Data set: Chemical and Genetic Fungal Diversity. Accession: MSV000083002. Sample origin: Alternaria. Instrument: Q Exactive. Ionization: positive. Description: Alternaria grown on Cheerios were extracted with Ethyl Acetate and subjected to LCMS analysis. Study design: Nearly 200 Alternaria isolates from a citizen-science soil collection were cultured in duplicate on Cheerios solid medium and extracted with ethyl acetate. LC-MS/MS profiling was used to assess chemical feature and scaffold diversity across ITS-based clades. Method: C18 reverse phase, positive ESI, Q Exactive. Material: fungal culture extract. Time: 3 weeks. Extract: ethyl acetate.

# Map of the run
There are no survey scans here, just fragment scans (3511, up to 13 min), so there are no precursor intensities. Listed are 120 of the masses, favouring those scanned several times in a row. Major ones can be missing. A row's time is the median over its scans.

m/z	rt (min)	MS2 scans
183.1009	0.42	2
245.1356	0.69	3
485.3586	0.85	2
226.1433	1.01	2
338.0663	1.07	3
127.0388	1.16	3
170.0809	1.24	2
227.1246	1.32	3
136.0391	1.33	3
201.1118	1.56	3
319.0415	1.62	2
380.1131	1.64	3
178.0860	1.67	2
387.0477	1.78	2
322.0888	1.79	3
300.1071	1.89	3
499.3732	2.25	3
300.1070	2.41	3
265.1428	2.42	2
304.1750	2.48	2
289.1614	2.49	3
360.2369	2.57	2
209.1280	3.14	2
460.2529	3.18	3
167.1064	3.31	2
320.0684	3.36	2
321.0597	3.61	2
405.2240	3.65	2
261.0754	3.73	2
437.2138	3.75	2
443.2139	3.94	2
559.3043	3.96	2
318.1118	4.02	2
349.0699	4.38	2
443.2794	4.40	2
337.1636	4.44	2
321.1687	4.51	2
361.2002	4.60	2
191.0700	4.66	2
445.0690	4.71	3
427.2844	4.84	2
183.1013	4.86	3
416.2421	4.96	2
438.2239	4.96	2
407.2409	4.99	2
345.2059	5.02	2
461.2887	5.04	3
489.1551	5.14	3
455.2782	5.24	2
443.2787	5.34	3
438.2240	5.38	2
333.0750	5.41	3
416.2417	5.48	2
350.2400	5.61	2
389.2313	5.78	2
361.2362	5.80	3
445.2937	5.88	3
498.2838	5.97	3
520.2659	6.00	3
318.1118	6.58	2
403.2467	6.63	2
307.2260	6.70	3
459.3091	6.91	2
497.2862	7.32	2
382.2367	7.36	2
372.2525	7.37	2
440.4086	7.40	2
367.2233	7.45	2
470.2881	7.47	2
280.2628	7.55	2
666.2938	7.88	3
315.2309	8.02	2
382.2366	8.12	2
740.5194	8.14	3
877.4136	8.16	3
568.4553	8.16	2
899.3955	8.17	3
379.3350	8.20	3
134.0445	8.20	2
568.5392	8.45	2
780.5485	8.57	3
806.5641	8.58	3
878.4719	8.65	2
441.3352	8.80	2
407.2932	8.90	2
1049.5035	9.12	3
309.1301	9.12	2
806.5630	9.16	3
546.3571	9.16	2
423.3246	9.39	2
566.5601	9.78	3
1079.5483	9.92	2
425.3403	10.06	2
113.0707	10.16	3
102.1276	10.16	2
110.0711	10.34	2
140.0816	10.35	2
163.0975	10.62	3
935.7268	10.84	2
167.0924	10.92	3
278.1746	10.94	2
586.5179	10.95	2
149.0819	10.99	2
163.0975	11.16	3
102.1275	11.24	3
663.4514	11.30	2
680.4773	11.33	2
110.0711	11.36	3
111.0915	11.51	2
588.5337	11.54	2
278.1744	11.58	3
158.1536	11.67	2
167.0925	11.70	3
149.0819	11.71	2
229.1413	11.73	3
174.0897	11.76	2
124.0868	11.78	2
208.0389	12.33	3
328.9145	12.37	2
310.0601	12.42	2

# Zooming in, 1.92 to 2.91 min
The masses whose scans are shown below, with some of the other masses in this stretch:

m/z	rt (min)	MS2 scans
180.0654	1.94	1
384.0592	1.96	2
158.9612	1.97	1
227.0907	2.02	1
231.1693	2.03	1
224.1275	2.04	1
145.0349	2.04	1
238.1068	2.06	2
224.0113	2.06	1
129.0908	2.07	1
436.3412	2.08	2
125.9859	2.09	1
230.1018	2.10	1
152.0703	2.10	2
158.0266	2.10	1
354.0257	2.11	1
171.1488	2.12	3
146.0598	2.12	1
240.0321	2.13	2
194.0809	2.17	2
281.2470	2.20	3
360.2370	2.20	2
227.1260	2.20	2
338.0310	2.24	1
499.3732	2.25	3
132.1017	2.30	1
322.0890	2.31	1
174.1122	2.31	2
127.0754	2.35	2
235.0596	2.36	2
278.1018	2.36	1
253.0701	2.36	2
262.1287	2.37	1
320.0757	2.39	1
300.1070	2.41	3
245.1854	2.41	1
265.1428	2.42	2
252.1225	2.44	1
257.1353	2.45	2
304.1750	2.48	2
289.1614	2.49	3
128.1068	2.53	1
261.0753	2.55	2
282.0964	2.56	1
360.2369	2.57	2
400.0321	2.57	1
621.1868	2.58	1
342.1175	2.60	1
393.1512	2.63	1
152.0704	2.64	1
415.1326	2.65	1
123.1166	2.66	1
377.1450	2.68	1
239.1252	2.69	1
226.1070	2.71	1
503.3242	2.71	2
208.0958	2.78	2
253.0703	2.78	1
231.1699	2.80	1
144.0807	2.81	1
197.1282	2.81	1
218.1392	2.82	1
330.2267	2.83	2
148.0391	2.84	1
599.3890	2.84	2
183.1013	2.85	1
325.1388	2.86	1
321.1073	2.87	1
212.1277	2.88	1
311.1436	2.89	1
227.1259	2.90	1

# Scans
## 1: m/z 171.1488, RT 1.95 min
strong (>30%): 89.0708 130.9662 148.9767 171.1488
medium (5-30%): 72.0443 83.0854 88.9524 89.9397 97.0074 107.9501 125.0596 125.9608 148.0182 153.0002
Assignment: Ion formula probably C9H19N2O+. Much of the strong signal is not assigned to this ion.

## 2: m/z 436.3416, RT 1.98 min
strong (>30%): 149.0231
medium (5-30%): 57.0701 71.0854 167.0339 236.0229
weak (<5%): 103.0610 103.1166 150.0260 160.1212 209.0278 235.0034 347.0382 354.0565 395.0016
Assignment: C26H46NO4+; most likely C26H42O4 as [M+NH4]+. No structure assigned. Confidence 0.91. Likely class: Benzene and substituted derivatives.
Peak formulas, by exact mass:
  57.0701 = C4H9+
  71.0854 = C5H11+
  149.0231 = C8H5O3+
  167.0339 = C8H7O4+
Ranked candidates for C26H42O4 [M+NH4]+:
  Dinonyl phthalate, CCCCCCCCCOC(=O)c1ccccc1C(=O)OCCCCCCCCC 11%
  Octyl decyl phthalate, CCCCCCCCCCOC(=O)c1ccccc1C(=O)OCCCCCCCC 5%
  1-O-heptyl 2-O-undecyl benzene-1,2-dicarboxylate, CCCCCCCCCCCOC(=O)c1ccccc1C(=O)OCCCCCCC 4%
  bis(2-ethylheptyl) benzene-1,2-dicarboxylate, CCCCCC(CC)COC(=O)c1ccccc1C(=O)OCC(CC)CCCCC 3%
  something else 77%

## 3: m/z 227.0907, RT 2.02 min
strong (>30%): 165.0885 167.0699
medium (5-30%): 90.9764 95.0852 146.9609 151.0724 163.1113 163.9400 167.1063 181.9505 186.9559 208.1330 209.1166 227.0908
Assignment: Ion formula probably C11H15O5+.

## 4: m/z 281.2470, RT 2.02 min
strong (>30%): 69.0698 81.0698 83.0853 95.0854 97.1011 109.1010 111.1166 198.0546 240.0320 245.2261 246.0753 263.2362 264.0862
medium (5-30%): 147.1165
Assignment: Composition C18H33O2+; not identified further. Confidence 1.00.
Peak formulas, by exact mass:
  69.0698 = C5H9+
  81.0698 = C6H9+
  83.0853 = C6H11+
  95.0854 = C7H11+
  97.1011 = C7H13+
  109.1010 = C8H13+
  111.1166 = C8H15+
  147.1165 = C11H15+
  245.2261 = C18H29+ (2 H2O lost)
  263.2362 = C18H31O+ (H2O lost)

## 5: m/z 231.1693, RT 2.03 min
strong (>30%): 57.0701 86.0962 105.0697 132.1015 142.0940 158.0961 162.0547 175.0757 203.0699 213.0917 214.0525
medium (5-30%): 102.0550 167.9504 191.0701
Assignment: Ion formula probably C11H23N2O3+. This scan alone may not settle the call.

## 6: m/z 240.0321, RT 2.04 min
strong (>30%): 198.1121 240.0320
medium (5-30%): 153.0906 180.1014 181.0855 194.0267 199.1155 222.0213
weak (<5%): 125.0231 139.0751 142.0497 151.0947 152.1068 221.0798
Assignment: Mass differences fit H2O to 222.0213, CH2O2 to 194.0267.

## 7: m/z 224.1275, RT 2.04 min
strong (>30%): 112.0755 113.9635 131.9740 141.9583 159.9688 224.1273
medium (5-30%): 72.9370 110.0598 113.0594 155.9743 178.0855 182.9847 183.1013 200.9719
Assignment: Ion formula probably C12H18NO3+. Much of the strong signal is not assigned to this ion.

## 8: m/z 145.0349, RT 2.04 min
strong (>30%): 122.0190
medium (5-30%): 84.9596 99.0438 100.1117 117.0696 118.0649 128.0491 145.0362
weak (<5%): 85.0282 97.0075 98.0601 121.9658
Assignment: Small ions: 99.0438 C5H7O2+.

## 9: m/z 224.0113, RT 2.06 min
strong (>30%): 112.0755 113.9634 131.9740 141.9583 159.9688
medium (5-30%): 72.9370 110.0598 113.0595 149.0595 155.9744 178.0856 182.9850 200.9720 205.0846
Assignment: Probably not a sample metabolite as such: iron adduct ion, FeC7H10N3O2+. Confidence 0.88.

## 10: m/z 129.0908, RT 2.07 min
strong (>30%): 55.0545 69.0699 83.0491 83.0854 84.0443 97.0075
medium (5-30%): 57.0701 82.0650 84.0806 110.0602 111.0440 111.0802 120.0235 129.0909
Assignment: Mass differences fit H2O to 111.0802, CH2O2 to 83.0854, C2H6O to 83.0491, C2H4O2 to 69.0699. Small ions: 111.0802 C7H11O+, 84.0806 C5H10N+, 84.0443 C4H6NO+, 83.0854 C6H11+, 83.0491 C5H7O+, 82.0650 C5H8N+, 69.0699 C5H9+, 57.0701 C4H9+, 55.0545 C4H7+. Possible markers: 84.0806 (lysine or pipecolate immonium), 84.0443 (glutamate or glutamine fragment).

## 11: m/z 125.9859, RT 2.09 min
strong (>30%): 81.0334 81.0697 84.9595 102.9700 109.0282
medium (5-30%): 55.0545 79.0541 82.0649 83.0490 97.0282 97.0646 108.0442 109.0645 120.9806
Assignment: Not annotated.

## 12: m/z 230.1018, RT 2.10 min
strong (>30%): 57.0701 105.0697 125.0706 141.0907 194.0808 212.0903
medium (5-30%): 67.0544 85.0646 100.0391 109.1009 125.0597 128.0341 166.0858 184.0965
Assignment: C10H16NO5+; most likely C10H15NO5 as [M+H]+. No structure assigned. Confidence 0.77.
Peak formulas, by exact mass:
  57.0701 = C4H9+
  67.0544 = C5H7+
  85.0646 = C5H9O+
  100.0391 = C4H6NO2+
  105.0697 = C8H9+
  109.1009 = C8H13+
  125.0597 = C7H9O2+
  128.0341 = C5H6NO3+
  141.0907 = C8H13O2+ (C2H3NO3 lost)
  166.0858 = C9H12NO2+ (CH2O2 + H2O lost)
  184.0965 = C9H14NO3+ (CH2O2 lost)
  194.0808 = C10H12NO3+ (2 H2O lost)
  212.0903 = C10H14NO4+ (H2O lost)

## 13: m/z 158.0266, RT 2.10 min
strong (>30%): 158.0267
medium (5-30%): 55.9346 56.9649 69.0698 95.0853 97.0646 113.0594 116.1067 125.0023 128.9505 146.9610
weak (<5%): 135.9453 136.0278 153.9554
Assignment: Ion formula probably C6H8NO2S+. The call may need more than this one scan.

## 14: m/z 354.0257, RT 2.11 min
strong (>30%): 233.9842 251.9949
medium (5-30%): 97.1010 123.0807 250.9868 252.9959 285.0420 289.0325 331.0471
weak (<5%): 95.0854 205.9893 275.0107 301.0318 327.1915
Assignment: Small ions: 123.0807 C8H11O+, 97.1010 C7H13+.

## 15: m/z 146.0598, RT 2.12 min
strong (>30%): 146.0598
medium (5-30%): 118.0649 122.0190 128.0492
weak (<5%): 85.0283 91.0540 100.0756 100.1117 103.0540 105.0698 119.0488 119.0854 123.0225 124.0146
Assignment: Ion formula probably C9H8NO+. Confidence 0.88.
Peak formulas, by exact mass:
  91.0540 = C7H7+ (C2HNO lost)
  103.0540 = C8H7+ (HNCO lost)
  118.0649 = C8H8N+ (CO lost)
  119.0488 = C8H7O+ (HCN lost)
  128.0492 = C9H6N+ (H2O lost)
  146.0598 = C9H8NO+ precursor

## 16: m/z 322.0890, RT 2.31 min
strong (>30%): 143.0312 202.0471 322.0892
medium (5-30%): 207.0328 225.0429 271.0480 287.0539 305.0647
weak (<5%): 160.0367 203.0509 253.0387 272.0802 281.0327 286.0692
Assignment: C13H17NNaO7+; most likely C13H17NO7 as [M+Na]+. No structure assigned. Confidence 0.97.
Peak formulas, by exact mass:
  143.0312 = C4H8NaO4+
  202.0471 = C9H9NNaO3+
  322.0892 = C13H17NNaO7+ precursor
Ranked candidates for C13H17NO7 [M+Na]+:
  O=CC(Nc1ccc(C(=O)O)cc1)C(O)C(O)C(O)CO (in silico) 7%
  N-(4-carboxyphenyl)hexopyranosylamine, O=C(O)c1ccc(NC2OC(CO)C(O)C(O)C2O)cc1 3%
  something else 90%

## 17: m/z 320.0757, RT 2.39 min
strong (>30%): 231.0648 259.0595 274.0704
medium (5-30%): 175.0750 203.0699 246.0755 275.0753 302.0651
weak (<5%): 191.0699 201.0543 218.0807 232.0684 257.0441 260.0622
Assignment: C15H14NO7+; most likely C15H13NO7 as [M+H]+. No structure assigned. Confidence 0.96.
Peak formulas, by exact mass:
  175.0750 = C11H11O2+
  203.0699 = C12H11O3+
  218.0807 = C12H12NO3+
  231.0648 = C13H11O4+ (C2H3NO3 lost)
  246.0755 = C13H12NO4+ (C2H2O3 lost)
  257.0441 = C14H9O5+ (CH5NO2 lost)
  259.0595 = C14H11O5+ (CH3NO2 lost)
  274.0704 = C14H12NO5+ (CH2O2 lost)
  302.0651 = C15H12NO6+ (H2O lost)

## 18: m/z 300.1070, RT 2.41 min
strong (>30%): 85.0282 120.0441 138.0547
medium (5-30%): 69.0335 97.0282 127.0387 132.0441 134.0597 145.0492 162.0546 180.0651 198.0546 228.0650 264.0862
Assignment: C13H18NO7+; most likely C13H17NO7 as [M+H]+. No structure assigned. Confidence 1.00.
Peak formulas, by exact mass:
  69.0335 = C4H5O+
  85.0282 = C4H5O2+
  97.0282 = C5H5O2+
  120.0441 = C7H6NO+
  127.0387 = C6H7O3+
  132.0441 = C8H6NO+
  134.0597 = C8H8NO+
  138.0547 = C7H8NO2+
  145.0492 = C6H9O4+
  162.0546 = C9H8NO2+
  180.0651 = C9H10NO3+
  198.0546 = C12H8NO2+
  228.0650 = C13H10NO3+
  264.0862 = C13H14NO5+ (2 H2O lost)
Ranked candidates for C13H17NO7 [M+H]+:
  O=C(O)c1ccccc1NC1OC(CO)C(O)C(O)C1O 36%
  anthraniloyl-O-glucose, Nc1ccccc1C(=O)OC1OC(CO)C(O)C(O)C1O 5%
  something else 59%

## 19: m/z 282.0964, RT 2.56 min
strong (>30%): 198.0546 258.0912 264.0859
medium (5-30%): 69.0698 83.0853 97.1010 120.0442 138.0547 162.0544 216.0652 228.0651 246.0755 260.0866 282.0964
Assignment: Composition C13H16NO6+; not identified further. Confidence 0.99.
Peak formulas, by exact mass:
  69.0698 = C5H9+
  83.0853 = C6H11+
  97.1010 = C7H13+
  120.0442 = C7H6NO+
  138.0547 = C7H8NO2+
  162.0544 = C9H8NO2+
  198.0546 = C12H8NO2+
  216.0652 = C12H10NO3+
  228.0651 = C13H10NO3+ (3 H2O lost)
  246.0755 = C13H12NO4+ (2 H2O lost)
  264.0859 = C13H14NO5+ (H2O lost)
  282.0964 = C13H16NO6+ precursor

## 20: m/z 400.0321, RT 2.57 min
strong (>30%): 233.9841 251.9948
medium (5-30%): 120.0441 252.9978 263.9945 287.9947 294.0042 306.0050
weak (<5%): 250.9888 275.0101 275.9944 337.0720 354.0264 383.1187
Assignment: Tentative formulas, best first: C18H11ClN3O6+, score 0.41.

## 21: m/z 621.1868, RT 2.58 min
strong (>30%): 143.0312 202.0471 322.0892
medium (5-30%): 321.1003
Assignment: C26H34N2NaO14+; most likely C13H17NO7 as [2M+Na]+. No structure assigned. Another ion of the same compound would help confirm this. Confidence 0.84.
Peak formulas, by exact mass:
  143.0312 = C4H8NaO4+
  202.0471 = C9H9NNaO3+
  322.0892 = C13H17NNaO7+

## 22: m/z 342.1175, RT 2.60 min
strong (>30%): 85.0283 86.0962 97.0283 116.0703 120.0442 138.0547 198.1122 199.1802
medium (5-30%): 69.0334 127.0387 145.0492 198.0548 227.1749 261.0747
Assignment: C15H20NO8+; most likely C15H19NO8 as [M+H]+. No structure assigned. Confidence 0.99.
Peak formulas, by exact mass:
  69.0334 = C4H5O+
  85.0283 = C4H5O2+
  86.0962 = C5H12N+
  97.0283 = C5H5O2+
  116.0703 = C5H10NO2+
  120.0442 = C7H6NO+
  127.0387 = C6H7O3+
  138.0547 = C7H8NO2+
  145.0492 = C6H9O4+
  198.0548 = C12H8NO2+
  198.1122 = C10H16NO3+
  261.0747 = C14H13O5+

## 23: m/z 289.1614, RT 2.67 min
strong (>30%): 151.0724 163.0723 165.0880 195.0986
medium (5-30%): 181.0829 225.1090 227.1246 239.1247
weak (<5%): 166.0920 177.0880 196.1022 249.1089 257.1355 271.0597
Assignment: C10H21N6O4+; most likely C10H20N6O4 as [M+H]+. No structure assigned. Confidence 0.92. Likely class: Organooxygen compounds.
Peak formulas, by exact mass:
  177.0880 = C7H9N6+
  195.0986 = C7H11N6O+
  225.1090 = C8H13N6O2+
  227.1246 = C8H15N6O2+ (C2H6O2 lost)
  239.1247 = C9H15N6O2+
  257.1355 = C9H17N6O3+ (CH4O lost)
Ranked candidates for C10H20N6O4 [M+H]+:
  COCN(CO)c1nc(N)nc(N(COC)COC)n1 50%
  COCNc1nc(NCOC)nc(N(CO)COC)n1 13%
  something else 37%

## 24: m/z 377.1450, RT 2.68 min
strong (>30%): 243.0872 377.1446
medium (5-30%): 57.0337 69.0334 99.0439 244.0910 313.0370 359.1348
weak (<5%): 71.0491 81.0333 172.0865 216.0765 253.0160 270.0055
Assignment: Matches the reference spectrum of Riboflavin. Formula C17H20N4O6, ion [M+H]+, structure Cc1cc2nc3c(O)nc(=O)nc-3n(CC(O)C(O)C(O)CO)c2cc1C. Class: Organoheterocyclic compounds > Pteridines and derivatives.
Peak formulas, by exact mass:
  57.0337 = C3H5O+
  69.0334 = C4H5O+
  71.0491 = C4H7O+
  81.0333 = C5H5O+
  99.0439 = C5H7O2+
  172.0865 = C10H10N3+
  216.0765 = C11H10N3O2+
  243.0872 = C12H11N4O2+
  359.1348 = C17H19N4O5+ (H2O lost)
  377.1446 = C17H21N4O6+ precursor

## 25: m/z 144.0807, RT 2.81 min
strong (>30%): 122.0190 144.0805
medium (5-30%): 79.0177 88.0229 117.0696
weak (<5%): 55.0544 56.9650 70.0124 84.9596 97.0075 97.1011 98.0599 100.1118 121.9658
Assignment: Mass differences fit HCN to 117.0696. Small ions: 117.0696 C9H9+.

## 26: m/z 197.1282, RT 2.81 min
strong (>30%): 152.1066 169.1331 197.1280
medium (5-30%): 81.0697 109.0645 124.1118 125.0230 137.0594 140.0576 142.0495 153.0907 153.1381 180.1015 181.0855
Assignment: Composition C10H17N2O2+; not identified further. Confidence 1.00.
Peak formulas, by exact mass:
  81.0697 = C6H9+
  109.0645 = C7H9O+ (C3H8N2O lost)
  124.1118 = C8H14N+ (C2H3NO2 lost)
  137.0594 = C8H9O2+ (C2H8N2 lost)
  140.0576 = C6H8N2O2+•
  152.1066 = C9H14NO+ (CH3NO lost)
  153.0907 = C9H13O2+ (CH4N2 lost)
  153.1381 = C9H17N2+ (CO2 lost)
  169.1331 = C9H17N2O+ (CO lost)
  180.1015 = C10H14NO2+ (NH3 lost)
  197.1280 = C10H17N2O2+ precursor

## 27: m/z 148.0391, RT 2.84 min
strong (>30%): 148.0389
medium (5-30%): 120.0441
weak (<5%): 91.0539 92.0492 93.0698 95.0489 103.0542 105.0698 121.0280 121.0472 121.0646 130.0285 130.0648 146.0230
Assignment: Composition C8H6NO2+; not identified further. Confidence 1.00.
Peak formulas, by exact mass:
  92.0492 = C6H6N+ (C2O2 lost)
  120.0441 = C7H6NO+ (CO lost)
  121.0280 = C7H5O2+ (HCN lost)
  148.0389 = C8H6NO2+ precursor
Ranked candidates for C8H5NO2 [M+H]+:
  Isatin, O=C1C(O)=Nc2ccccc21 22%
  Phthalimide, O=C1N=C(O)c2ccccc21 9%
  something else 69%

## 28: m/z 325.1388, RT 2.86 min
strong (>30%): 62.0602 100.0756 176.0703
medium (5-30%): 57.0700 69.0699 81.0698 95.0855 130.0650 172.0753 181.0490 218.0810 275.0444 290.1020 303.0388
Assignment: C15H21N2O6+; most likely C15H17NO6 as [M+NH4]+. No structure assigned. Confidence 0.96. Likely class: Nucleoside and nucleotide analogues.
Peak formulas, by exact mass:
  57.0700 = C4H9+
  62.0602 = C2H8NO+
  69.0699 = C5H9+
  81.0698 = C6H9+
  95.0855 = C7H11+
  100.0756 = C5H10NO+
  130.0650 = C9H8N+
  172.0753 = C11H10NO+
  176.0703 = C10H10NO2+
  181.0490 = C9H9O4+
  218.0810 = C12H12NO3+
  290.1020 = C15H16NO5+ (H2O + NH3 lost)
Ranked candidates for C15H17NO6 [M+NH4]+:
  O=C(O)Cc1cn(C2OC(CO)C(O)C2O)c2ccccc12 (in silico) 11%
  O=C(O)Cc1cn(C2OCC(O)C(O)C2O)c2ccccc12 (in silico) 4%
  something else 85%

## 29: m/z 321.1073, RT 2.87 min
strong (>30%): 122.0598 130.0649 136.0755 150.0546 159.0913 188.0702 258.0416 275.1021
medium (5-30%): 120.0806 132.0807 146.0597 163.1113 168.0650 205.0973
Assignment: [M+H]+ of C15H16N2O6; a weak lead is O=C(CC(O)C(=O)O)NC(Cc1c[nH]c2ccccc12)C(=O)O or something close to it. Confidence 0.52. Likely class: Carboxylic acids and derivatives.
Peak formulas, by exact mass:
  120.0806 = C8H10N+
  122.0598 = C7H8NO+
  130.0649 = C9H8N+
  132.0807 = C9H10N+
  136.0755 = C8H10NO+
  146.0597 = C9H8NO+
  150.0546 = C8H8NO2+
  159.0913 = C10H11N2+
  163.1113 = C11H15O+
  168.0650 = C8H10NO3+
  188.0702 = C11H10NO2+
  205.0973 = C11H13N2O2+
  275.1021 = C14H15N2O4+ (CH2O2 lost)

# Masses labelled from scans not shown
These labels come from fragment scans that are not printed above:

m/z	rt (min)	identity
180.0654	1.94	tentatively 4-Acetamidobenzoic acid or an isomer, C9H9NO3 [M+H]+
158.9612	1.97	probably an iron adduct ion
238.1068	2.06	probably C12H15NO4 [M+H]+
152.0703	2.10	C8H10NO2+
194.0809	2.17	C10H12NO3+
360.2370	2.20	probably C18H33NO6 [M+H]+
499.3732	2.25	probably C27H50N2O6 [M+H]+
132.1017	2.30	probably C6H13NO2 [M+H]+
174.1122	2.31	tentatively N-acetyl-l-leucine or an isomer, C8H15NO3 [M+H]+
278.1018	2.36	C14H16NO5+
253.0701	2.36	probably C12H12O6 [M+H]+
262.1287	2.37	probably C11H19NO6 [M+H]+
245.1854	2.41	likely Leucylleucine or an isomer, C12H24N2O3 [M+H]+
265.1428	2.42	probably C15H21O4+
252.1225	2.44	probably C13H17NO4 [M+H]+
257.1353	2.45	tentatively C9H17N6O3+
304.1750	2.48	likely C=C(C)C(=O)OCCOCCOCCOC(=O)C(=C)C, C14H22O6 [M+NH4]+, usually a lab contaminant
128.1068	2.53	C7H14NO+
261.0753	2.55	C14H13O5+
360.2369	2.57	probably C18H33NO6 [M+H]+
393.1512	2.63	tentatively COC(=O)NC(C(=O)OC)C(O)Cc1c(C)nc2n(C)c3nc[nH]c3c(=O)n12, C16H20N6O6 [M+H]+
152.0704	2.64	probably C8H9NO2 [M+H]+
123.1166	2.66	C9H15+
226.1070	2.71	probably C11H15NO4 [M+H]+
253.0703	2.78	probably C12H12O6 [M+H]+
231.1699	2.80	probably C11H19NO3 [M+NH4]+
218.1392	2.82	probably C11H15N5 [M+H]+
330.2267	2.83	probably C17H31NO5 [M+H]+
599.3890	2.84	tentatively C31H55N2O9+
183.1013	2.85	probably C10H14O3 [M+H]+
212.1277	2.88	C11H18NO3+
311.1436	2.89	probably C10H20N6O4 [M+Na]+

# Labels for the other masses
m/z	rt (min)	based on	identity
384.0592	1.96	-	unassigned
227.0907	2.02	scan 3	tentatively C11H15O5+
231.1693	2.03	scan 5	tentatively C11H23N2O3+
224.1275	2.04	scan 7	tentatively C12H18NO3+ (the spectrum may be mixed)
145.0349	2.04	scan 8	unassigned
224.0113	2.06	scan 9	probably an iron adduct ion
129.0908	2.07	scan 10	unassigned
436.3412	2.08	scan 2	probably C26H42O4 [M+NH4]+
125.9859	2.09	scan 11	unassigned
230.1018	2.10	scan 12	probably C10H15NO5 [M+H]+
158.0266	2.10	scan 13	tentatively C6H8NO2S+
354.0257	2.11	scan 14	unassigned
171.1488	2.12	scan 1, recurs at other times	tentatively C9H19N2O+ (the spectrum may be mixed) (perhaps background, or a peak's tail)
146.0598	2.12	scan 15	tentatively C9H8NO+
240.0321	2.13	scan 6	unassigned
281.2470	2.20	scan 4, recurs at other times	C18H33O2+ (perhaps background, or a peak's tail)
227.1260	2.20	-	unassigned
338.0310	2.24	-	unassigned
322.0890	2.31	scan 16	probably C13H17NO7 [M+Na]+
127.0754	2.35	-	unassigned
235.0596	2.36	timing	probably [M+H-H2O]+ of the molecule that gives 253.0701 (C12H12O6)
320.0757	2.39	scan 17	probably C15H13NO7 [M+H]+
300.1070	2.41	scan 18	probably C13H17NO7 [M+H]+
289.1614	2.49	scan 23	probably C10H20N6O4 [M+H]+
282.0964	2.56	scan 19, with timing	probably [M+H-H2O]+ of the molecule that gives 621.1868 (C13H17NO7)
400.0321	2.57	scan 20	unassigned
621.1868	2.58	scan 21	probably C13H17NO7 [2M+Na]+
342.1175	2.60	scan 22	probably C15H19NO8 [M+H]+
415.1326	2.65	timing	probably [M+Na]+ of the molecule that gives 393.1512 (C16H20N6O6)
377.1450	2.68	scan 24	putatively Riboflavin, C17H20N4O6 [M+H]+
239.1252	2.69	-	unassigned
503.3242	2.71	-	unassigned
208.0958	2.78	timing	probably [M+H-H2O]+ of the molecule that gives 226.1070 (C11H15NO4)
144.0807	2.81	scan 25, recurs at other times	unassigned (perhaps background, or a peak's tail)
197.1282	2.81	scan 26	C10H17N2O2+
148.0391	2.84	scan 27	C8H6NO2+
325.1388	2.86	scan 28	probably C15H17NO6 [M+NH4]+
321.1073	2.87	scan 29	tentatively O=C(CC(O)C(=O)O)NC(Cc1c[nH]c2ccccc12)C(=O)O or an isomer, C15H16N2O6 [M+H]+
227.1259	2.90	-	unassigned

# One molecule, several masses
- At 2.36 min, 2 masses probably come from one molecule, C12H12O6: 253.0701 [M+H]+ and 235.0596 [M+H-H2O]+.
- At 2.58 min, 2 masses probably come from one molecule, C13H17NO7: 621.1868 [2M+Na]+ and 282.0964 [M+H-H2O]+.
- At 2.63 min, 2 masses probably come from one molecule, tentatively COC(=O)NC(C(=O)OC)C(O)Cc1c(C)nc2n(C)c3nc[nH]c3c(=O)n12 (C16H20N6O6): 393.1512 [M+H]+ and 415.1326 [M+Na]+.
- At 2.71 min, 2 masses probably come from one molecule, C11H15NO4: 226.1070 [M+H]+ and 208.0958 [M+H-H2O]+.